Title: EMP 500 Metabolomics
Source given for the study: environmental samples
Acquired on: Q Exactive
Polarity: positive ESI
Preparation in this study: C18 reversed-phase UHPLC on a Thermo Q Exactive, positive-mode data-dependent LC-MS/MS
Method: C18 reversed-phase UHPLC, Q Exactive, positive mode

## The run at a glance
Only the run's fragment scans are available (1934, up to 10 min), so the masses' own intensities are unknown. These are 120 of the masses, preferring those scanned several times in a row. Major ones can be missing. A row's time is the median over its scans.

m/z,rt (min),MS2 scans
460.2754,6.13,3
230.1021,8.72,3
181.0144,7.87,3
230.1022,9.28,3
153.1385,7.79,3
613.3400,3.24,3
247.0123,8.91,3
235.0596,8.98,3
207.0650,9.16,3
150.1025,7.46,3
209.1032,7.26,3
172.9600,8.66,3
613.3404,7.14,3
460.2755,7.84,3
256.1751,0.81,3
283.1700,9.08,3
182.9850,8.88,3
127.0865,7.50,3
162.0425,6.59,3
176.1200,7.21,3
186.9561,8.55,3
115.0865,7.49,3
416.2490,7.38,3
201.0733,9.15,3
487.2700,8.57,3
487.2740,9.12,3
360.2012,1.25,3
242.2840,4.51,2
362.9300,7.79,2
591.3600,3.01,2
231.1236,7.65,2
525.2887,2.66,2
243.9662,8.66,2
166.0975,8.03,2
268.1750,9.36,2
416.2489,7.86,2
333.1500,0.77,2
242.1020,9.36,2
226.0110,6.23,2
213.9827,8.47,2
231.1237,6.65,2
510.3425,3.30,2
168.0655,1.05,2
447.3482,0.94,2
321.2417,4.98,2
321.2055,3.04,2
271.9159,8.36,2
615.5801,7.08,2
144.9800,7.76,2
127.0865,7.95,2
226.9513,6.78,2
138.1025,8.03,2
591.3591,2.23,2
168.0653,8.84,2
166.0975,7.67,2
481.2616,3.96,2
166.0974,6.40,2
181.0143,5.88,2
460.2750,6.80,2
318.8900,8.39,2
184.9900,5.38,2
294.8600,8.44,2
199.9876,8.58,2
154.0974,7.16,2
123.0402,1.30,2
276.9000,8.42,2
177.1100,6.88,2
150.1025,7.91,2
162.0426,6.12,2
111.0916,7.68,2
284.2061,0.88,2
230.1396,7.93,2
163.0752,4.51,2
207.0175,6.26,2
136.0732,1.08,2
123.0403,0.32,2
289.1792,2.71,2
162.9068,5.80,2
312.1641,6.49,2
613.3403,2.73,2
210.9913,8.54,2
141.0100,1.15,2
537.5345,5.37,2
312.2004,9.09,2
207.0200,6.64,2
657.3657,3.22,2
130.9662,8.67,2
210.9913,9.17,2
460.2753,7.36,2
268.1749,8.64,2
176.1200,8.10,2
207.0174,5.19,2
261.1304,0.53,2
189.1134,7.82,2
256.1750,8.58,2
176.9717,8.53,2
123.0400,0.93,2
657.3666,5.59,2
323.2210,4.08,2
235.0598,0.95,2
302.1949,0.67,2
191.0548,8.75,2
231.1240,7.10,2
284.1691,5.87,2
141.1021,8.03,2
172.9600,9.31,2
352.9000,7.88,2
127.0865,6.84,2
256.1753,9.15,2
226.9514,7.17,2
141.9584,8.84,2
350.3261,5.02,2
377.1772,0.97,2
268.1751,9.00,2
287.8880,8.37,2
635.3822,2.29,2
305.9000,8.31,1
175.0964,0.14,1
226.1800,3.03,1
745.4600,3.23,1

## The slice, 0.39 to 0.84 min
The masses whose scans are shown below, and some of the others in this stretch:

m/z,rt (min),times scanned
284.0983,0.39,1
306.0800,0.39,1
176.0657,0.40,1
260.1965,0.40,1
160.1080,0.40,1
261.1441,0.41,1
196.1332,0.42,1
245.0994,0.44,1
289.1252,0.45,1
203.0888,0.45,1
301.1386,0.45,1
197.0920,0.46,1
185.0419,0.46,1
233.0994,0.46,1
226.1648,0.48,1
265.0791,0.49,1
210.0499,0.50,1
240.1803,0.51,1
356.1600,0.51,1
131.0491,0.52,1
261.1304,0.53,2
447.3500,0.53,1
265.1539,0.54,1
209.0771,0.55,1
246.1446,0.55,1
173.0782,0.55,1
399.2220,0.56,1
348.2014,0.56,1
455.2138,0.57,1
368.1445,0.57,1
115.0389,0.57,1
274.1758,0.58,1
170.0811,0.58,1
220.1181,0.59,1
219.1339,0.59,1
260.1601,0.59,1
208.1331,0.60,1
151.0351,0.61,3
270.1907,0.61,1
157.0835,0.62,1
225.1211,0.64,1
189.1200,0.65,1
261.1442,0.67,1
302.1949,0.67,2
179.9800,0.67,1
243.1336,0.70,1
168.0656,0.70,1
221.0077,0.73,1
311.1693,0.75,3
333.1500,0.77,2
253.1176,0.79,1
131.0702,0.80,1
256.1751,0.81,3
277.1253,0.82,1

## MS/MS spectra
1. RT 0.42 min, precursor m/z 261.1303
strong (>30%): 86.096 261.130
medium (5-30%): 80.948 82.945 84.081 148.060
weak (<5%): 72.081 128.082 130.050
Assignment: By mass alone: 86.096 C5H12N+, 84.081 C5H10N+. Often a marker: 86.096 (leucine or isoleucine immonium); isomers are possible. Formula: undetermined. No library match.

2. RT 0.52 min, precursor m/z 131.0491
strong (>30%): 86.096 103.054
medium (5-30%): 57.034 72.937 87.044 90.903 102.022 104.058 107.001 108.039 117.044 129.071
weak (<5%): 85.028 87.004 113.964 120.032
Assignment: Precursor loses CO to 103.054. By mass alone: 103.054 C8H7+, 57.034 C3H5O+. Formula: undetermined. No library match.

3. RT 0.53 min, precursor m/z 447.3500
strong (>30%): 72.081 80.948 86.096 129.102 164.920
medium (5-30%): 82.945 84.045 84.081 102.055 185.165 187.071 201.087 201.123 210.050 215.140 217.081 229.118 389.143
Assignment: By mass alone: 129.102 C6H13N2O+, 102.055 C4H8NO2+, 86.096 C5H12N+, 84.081 C5H10N+, 84.045 C4H6NO+, 72.081 C4H10N+. Often a marker: 86.096 (leucine or isoleucine immonium), 84.081 (lysine or pipecolate immonium); isomers are possible. Formula: undetermined. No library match.

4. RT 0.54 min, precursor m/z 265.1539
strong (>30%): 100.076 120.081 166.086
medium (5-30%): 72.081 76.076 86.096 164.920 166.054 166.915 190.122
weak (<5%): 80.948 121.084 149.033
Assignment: [M+H]+ of C14H20N2O3; a weak lead is 2-(5-aminopentanoylamino)-3-phenylpropanoic acid, NCCCCC(=O)NC(Cc1ccccc1)C(=O)O or something close to it. (p = 0.51).
Possible structures for C14H20N2O3 [M+H]+ (probability): 2-(5-aminopentanoylamino)-3-phenylpropanoic acid, NCCCCC(=O)NC(Cc1ccccc1)C(=O)O 24% | 2-(4-aminopentanoylamino)-3-phenylpropanoic acid, CC(N)CCC(=O)NC(Cc1ccccc1)C(=O)O 11% | 2-[(4-amino-2-methylbutanoyl)amino]-3-phenylpropanoic acid, CC(CCN)C(=O)NC(Cc1ccccc1)C(=O)O 4% | not listed 61%
Annotated peaks: 72.081 C4H10N+ | 76.076 C3H10NO+ | 86.096 C5H12N+ | 100.076 C5H10NO+ | 120.081 C8H10N+ | 166.086 C9H12NO2+ (loss of C5H9NO) | 190.122 C12H16NO+ (loss of C2H5NO2)

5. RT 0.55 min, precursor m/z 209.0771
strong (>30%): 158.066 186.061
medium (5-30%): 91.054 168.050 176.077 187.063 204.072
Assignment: Tentative composition C6H13N2O6+. This ion alone may not settle the call. Some main peaks are unassigned, so the spectrum may be mixed.

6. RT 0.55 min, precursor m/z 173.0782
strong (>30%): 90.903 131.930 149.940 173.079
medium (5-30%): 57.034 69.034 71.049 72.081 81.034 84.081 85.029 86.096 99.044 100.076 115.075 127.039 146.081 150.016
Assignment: By mass alone: 127.039 C6H7O3+, 100.076 C5H10NO+, 99.044 C5H7O2+. Formula: undetermined. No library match.

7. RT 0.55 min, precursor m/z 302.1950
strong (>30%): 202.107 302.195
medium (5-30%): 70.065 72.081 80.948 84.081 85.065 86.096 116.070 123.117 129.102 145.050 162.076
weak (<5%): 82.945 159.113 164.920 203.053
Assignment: [M+H]+ of C15H27NO5; best candidate, uncertain: CC1(C)CC(O)CC(C)(C)N1CCOC(=O)CCC(=O)O. (p = 0.67).
Possible structures for C15H27NO5 [M+H]+ (probability): CC1(C)CC(O)CC(C)(C)N1CCOC(=O)CCC(=O)O 67% | not listed 33%
Annotated peaks: 70.065 C4H8N+ | 72.081 C4H10N+ | 84.081 C5H10N+ | 85.065 C5H9O+ | 86.096 C5H12N+ | 116.070 C5H10NO2+ | 123.117 C9H15+ | 145.050 C6H9O4+ | 162.076 C6H12NO4+ | 202.107 C9H16NO4+ | 302.195 C15H28NO5+ (precursor)

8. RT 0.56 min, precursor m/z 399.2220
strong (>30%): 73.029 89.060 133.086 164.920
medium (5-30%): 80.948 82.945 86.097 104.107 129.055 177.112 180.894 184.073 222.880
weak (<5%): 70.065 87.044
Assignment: Likely formula C17H34O10 ([M+H]+, ion C17H35O10+). (p = 0.89).
Possible structures for C17H34O10 [M+H]+ (probability): O=COCCOCCOCCOCCOCCOCCOCCOCCO (in silico) 17% | O=C(O)CCOCCOCCOCCOCCOCCOCCOCCO 15% | not listed 68%
Annotated peaks: 73.029 C3H5O2+ | 87.044 C4H7O2+ | 89.060 C4H9O2+ | 129.055 C6H9O3+ | 177.112 C8H17O4+

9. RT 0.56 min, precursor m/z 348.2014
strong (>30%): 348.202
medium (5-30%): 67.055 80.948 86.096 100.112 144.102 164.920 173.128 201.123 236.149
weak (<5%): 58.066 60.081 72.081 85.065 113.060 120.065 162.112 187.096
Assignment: By mass alone: 173.128 C8H17N2O2+, 162.112 C7H16NO3+, 144.102 C7H14NO2+, 120.065 C4H10NO3+, 113.060 C6H9O2+, 100.112 C6H14N+, 86.096 C5H12N+, 85.065 C5H9O+, 72.081 C4H10N+, 67.055 C5H7+, 60.081 C3H10N+, 58.066 C3H8N+. Often a marker: 86.096 (leucine or isoleucine immonium); isomers are possible. Formula: undetermined. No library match.

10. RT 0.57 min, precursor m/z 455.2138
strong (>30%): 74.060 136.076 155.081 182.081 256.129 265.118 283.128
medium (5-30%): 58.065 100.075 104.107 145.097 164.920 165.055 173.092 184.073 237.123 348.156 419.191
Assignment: Tentative composition C20H31N4O8+. (p = 0.67).
Possible structures for C20H30N4O8 [M+H]+ (probability): CC(NC(=O)C(N)C(C)O)C(=O)NC(C(=O)NC(Cc1ccc(O)cc1)C(=O)O)C(C)O (in silico) 4% | CC(NC(=O)C(NC(=O)C(N)C(C)O)C(C)O)C(=O)NC(Cc1ccc(O)cc1)C(=O)O (in silico) 3% | CC(N)C(=O)NC(C(=O)NC(C(=O)NC(Cc1ccc(O)cc1)C(=O)O)C(C)O)C(C)O (in silico) 3% | not listed 90%
Annotated peaks: 58.065 C3H8N+ | 74.060 C3H8NO+ | 100.075 C5H10NO+ | 104.107 C5H14NO+ | 136.076 C8H10NO+ | 145.097 C6H13N2O2+ | 155.081 C7H11N2O2+ | 165.055 C9H9O3+ | 173.092 C7H13N2O3+ | 182.081 C9H12NO3+ | 237.123 C12H17N2O3+ | 256.129 C11H18N3O4+ | 265.118 C13H17N2O4+ | 283.128 C13H19N2O5+ | 348.156 C17H22N3O5+ | 419.191 C20H27N4O6+ (loss of 2 H2O)

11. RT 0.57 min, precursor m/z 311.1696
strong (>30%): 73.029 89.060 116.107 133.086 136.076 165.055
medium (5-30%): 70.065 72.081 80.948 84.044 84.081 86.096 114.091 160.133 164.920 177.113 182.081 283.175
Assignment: Likely formula C13H26O8 ([M+H]+, ion C13H27O8+). (p = 0.89).
Possible structures for C13H26O8 [M+H]+ (probability): O=COCCOCCOCCOCCOCCOCCO 54% | O=C(O)CCOCCOCCOCCOCCOCCO 5% | not listed 41%
Annotated peaks: 73.029 C3H5O2+ | 89.060 C4H9O2+ | 165.055 C9H9O3+ | 177.113 C8H17O4+ | 283.175 C12H27O7+ (loss of CO)

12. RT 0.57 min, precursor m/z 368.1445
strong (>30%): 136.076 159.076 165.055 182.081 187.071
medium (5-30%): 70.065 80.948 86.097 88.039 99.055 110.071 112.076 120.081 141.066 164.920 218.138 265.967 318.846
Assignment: [M+H]+ of C16H21N3O7; probably Asp-Ala-Tyr, CC(NC(=O)C(N)CC(=O)O)C(=O)NC(Cc1ccc(O)cc1)C(=O)O or a near isomer. (p = 0.71).
Annotated peaks: 70.065 C4H8N+ | 86.097 C5H12N+ | 88.039 C3H6NO2+ | 99.055 C4H7N2O+ | 110.071 C5H8N3+ | 112.076 C6H10NO+ | 120.081 C8H10N+ | 136.076 C8H10NO+ | 141.066 C6H9N2O2+ | 159.076 C6H11N2O3+ | 165.055 C9H9O3+ | 182.081 C9H12NO3+ | 187.071 C7H11N2O4+

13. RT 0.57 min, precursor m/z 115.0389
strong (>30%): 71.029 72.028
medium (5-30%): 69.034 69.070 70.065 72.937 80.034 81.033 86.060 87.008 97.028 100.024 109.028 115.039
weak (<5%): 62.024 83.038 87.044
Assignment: Precursor loses C2H4 to 87.008, CH2O2 to 69.034. By mass alone: 97.028 C5H5O2+, 87.008 C3H3O3+, 81.033 C5H5O+, 69.034 C4H5O+. Formula: undetermined. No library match.

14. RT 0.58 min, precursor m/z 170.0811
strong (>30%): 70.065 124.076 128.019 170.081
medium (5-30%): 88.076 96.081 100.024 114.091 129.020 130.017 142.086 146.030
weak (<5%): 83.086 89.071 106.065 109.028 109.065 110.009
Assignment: Likely formula C8H11NO3 ([M+H]+, ion C8H12NO3+). (p = 0.83).
Annotated peaks: 70.065 C4H8N+ | 83.086 C6H11+ (loss of C2HNO3) | 88.076 C4H10NO+ (loss of C4H2O2) | 96.081 C6H10N+ (loss of C2H2O3) | 106.065 C7H8N+ (loss of CH2O2 + H2O) | 109.028 C6H5O2+ (loss of C2H7NO) | 109.065 C7H9O+ (loss of CH3NO2) | 114.091 C6H12NO+ (loss of C2O2) | 124.076 C7H10NO+ (loss of CH2O2) | 142.086 C7H12NO2+ (loss of CO) | 170.081 C8H12NO3+ (precursor)

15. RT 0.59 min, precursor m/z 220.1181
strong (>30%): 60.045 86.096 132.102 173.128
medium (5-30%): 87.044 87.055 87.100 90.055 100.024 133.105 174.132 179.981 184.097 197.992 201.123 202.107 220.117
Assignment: [M+H]+ of C9H17NO5; best candidate, uncertain: pantothenic acid, CC(C)(CO)C(O)C(=O)NCCC(=O)O. (p = 0.57).
Possible structures for C9H17NO5 [M+H]+ (probability): pantothenic acid, CC(C)(CO)C(O)C(=O)NCCC(=O)O 57% | not listed 43%
Annotated peaks: 60.045 C2H6NO+ | 86.096 C5H12N+ | 87.044 C4H7O2+ | 90.055 C3H8NO2+ | 132.102 C6H14NO2+ (loss of C3H4O3) | 184.097 C9H14NO3+ (loss of 2 H2O) | 202.107 C9H16NO4+ (loss of H2O) | 220.117 C9H18NO5+ (precursor)

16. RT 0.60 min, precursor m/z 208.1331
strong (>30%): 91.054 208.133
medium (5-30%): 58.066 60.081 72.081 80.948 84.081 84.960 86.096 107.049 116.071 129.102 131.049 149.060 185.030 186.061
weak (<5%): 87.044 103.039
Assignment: Likely formula C12H18NO2 ([M]+, ion C12H18NO2+). (p = 0.71).
Possible structures for C12H18NO2 [M]+ (probability): CC(=O)OC[N+](C)(C)Cc1ccccc1 (in silico) 18% | not listed 82%
Annotated peaks: 58.066 C3H8N+ | 60.081 C3H10N+ | 72.081 C4H10N+ | 84.081 C5H10N+ | 86.096 C5H12N+ | 87.044 C4H7O2+ | 91.054 C7H7+ | 107.049 C7H7O+ | 116.071 C5H10NO2+ (loss of C7H8) | 131.049 C9H7O+ | 149.060 C9H9O2+ (loss of C3H9N) | 208.133 C12H18NO2+ (precursor)

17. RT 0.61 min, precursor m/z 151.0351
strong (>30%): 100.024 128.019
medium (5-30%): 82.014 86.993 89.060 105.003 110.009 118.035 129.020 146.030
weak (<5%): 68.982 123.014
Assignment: Probably not a sample metabolite as such: magnesium adduct ion, MgC5H7N2O2+. (p = 0.79)

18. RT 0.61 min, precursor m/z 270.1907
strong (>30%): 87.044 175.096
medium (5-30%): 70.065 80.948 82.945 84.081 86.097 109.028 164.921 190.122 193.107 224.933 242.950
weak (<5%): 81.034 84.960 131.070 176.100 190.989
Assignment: Likely formula C11H24O6 ([M+NH4]+, ion C11H28NO6+). This scan alone may not settle the call. (p = 0.72).
Annotated peaks: 81.034 C5H5O+ | 87.044 C4H7O2+ | 109.028 C6H5O2+ | 131.070 C6H11O3+ | 175.096 C8H15O4+ | 193.107 C8H17O5+

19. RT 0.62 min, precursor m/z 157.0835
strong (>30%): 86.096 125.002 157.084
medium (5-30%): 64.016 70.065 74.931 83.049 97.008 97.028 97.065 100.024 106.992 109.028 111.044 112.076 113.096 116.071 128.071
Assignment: By mass alone: 128.071 C6H10NO2+, 116.071 C5H10NO2+, 112.076 C6H10NO+, 111.044 C6H7O2+, 97.028 C5H5O2+, 83.049 C5H7O+. Formula: undetermined. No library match.

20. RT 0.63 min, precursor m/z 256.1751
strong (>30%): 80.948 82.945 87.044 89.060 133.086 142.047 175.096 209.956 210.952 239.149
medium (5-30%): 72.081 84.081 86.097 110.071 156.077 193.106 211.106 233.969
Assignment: Composition C10H26NO6+; not identified further. (p = 0.96).
Annotated peaks: 87.044 C4H7O2+ | 89.060 C4H9O2+ | 175.096 C8H15O4+ | 193.106 C8H17O5+ | 239.149 C10H23O6+ (loss of NH3)

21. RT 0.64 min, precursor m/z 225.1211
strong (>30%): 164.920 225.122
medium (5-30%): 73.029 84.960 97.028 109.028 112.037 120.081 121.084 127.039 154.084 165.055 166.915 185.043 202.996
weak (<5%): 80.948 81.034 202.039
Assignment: Composition C9H18N2NaO3+; not identified further. This ion alone may not settle the call.

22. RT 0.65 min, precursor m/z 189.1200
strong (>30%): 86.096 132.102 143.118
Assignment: Formula: undetermined. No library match.

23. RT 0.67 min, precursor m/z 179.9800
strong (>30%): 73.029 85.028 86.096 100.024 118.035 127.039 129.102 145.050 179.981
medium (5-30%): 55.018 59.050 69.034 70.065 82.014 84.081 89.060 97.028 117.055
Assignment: Precursor loses SO3 to 100.024. Formula: undetermined. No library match.

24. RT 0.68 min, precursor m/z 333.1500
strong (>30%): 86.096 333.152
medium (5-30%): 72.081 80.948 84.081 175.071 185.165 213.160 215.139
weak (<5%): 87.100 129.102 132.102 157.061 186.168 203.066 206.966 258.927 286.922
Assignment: By mass alone: 157.061 C6H9N2O3+, 132.102 C6H14NO2+, 129.102 C6H13N2O+, 86.096 C5H12N+, 84.081 C5H10N+, 72.081 C4H10N+. Often a marker: 86.096 (leucine or isoleucine immonium); isomers are possible. Formula: undetermined. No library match.

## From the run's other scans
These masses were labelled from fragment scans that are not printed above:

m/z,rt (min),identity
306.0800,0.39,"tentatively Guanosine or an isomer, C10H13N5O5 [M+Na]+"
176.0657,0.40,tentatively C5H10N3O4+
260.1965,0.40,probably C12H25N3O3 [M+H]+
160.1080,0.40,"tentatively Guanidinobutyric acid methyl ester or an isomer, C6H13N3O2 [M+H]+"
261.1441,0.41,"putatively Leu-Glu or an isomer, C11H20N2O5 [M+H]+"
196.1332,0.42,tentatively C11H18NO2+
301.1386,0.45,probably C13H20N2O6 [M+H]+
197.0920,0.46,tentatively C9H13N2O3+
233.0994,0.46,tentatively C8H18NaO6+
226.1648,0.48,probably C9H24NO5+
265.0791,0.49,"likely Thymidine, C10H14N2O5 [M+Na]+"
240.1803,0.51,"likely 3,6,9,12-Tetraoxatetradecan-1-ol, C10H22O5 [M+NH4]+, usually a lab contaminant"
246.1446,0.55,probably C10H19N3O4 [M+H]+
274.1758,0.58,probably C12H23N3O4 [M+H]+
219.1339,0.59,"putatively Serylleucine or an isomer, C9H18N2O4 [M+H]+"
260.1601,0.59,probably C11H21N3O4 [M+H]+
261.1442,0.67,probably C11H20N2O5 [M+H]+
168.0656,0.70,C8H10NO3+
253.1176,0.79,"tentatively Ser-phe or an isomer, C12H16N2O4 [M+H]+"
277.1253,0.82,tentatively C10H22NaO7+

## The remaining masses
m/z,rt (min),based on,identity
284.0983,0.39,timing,probably [M+H]+ of the molecule that gives 306.0800 (tentatively Guanosine or an isomer)
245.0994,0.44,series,"likely a PEG-type polymer or detergent, in a series with steps of C2H4O"
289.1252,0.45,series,"likely a PEG-type polymer or detergent, in a series with steps of C2H4O"
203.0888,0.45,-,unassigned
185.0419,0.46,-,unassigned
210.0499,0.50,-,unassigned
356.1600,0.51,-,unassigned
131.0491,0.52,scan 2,unassigned
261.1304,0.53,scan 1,unassigned
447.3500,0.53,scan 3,unassigned
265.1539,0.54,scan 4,"tentatively 2-(5-aminopentanoylamino)-3-phenylpropanoic acid or an isomer, C14H20N2O3 [M+H]+"
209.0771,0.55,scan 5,tentatively C6H13N2O6+ (the spectrum may be mixed)
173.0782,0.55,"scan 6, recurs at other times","unassigned (perhaps background, or a peak's tail)"
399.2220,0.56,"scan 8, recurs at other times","probably C17H34O10 [M+H]+ (perhaps background, or a peak's tail)"
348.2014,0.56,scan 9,unassigned
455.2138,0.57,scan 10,tentatively C20H31N4O8+
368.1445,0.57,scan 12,"likely Asp-Ala-Tyr or an isomer, C16H21N3O7 [M+H]+"
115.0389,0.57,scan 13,unassigned
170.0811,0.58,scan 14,probably C8H11NO3 [M+H]+
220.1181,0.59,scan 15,"tentatively pantothenic acid, C9H17NO5 [M+H]+"
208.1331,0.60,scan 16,probably C12H18NO2 [M]+
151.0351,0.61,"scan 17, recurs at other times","probably a magnesium adduct ion (perhaps background, or a peak's tail)"
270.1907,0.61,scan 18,probably C11H24O6 [M+NH4]+
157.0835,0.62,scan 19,unassigned
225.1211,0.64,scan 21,probably C9H18N2NaO3+
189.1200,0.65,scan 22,unassigned
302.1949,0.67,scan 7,"tentatively CC1(C)CC(O)CC(C)(C)N1CCOC(=O)CCC(=O)O, C15H27NO5 [M+H]+, usually a lab contaminant"
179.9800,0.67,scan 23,unassigned
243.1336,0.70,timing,probably [M+H-H2O]+ of the molecule that gives 261.1442 (C11H20N2O5)
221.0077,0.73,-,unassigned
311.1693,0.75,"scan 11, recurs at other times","probably C13H26O8 [M+H]+ (perhaps background, or a peak's tail)"
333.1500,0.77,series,"likely a PEG-type polymer or detergent, in a series with steps of C2H4O"
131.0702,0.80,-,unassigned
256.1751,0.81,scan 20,C10H26NO6+

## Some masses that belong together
- At 0.39 min, 2 masses probably come from one molecule, tentatively Guanosine or an isomer (C10H13N5O5): 306.0800 [M+Na]+ and 284.0983 [M+H]+.
- At 0.67 min, 2 masses probably come from one molecule, C11H20N2O5: 261.1442 [M+H]+ and 243.1336 [M+H-H2O]+.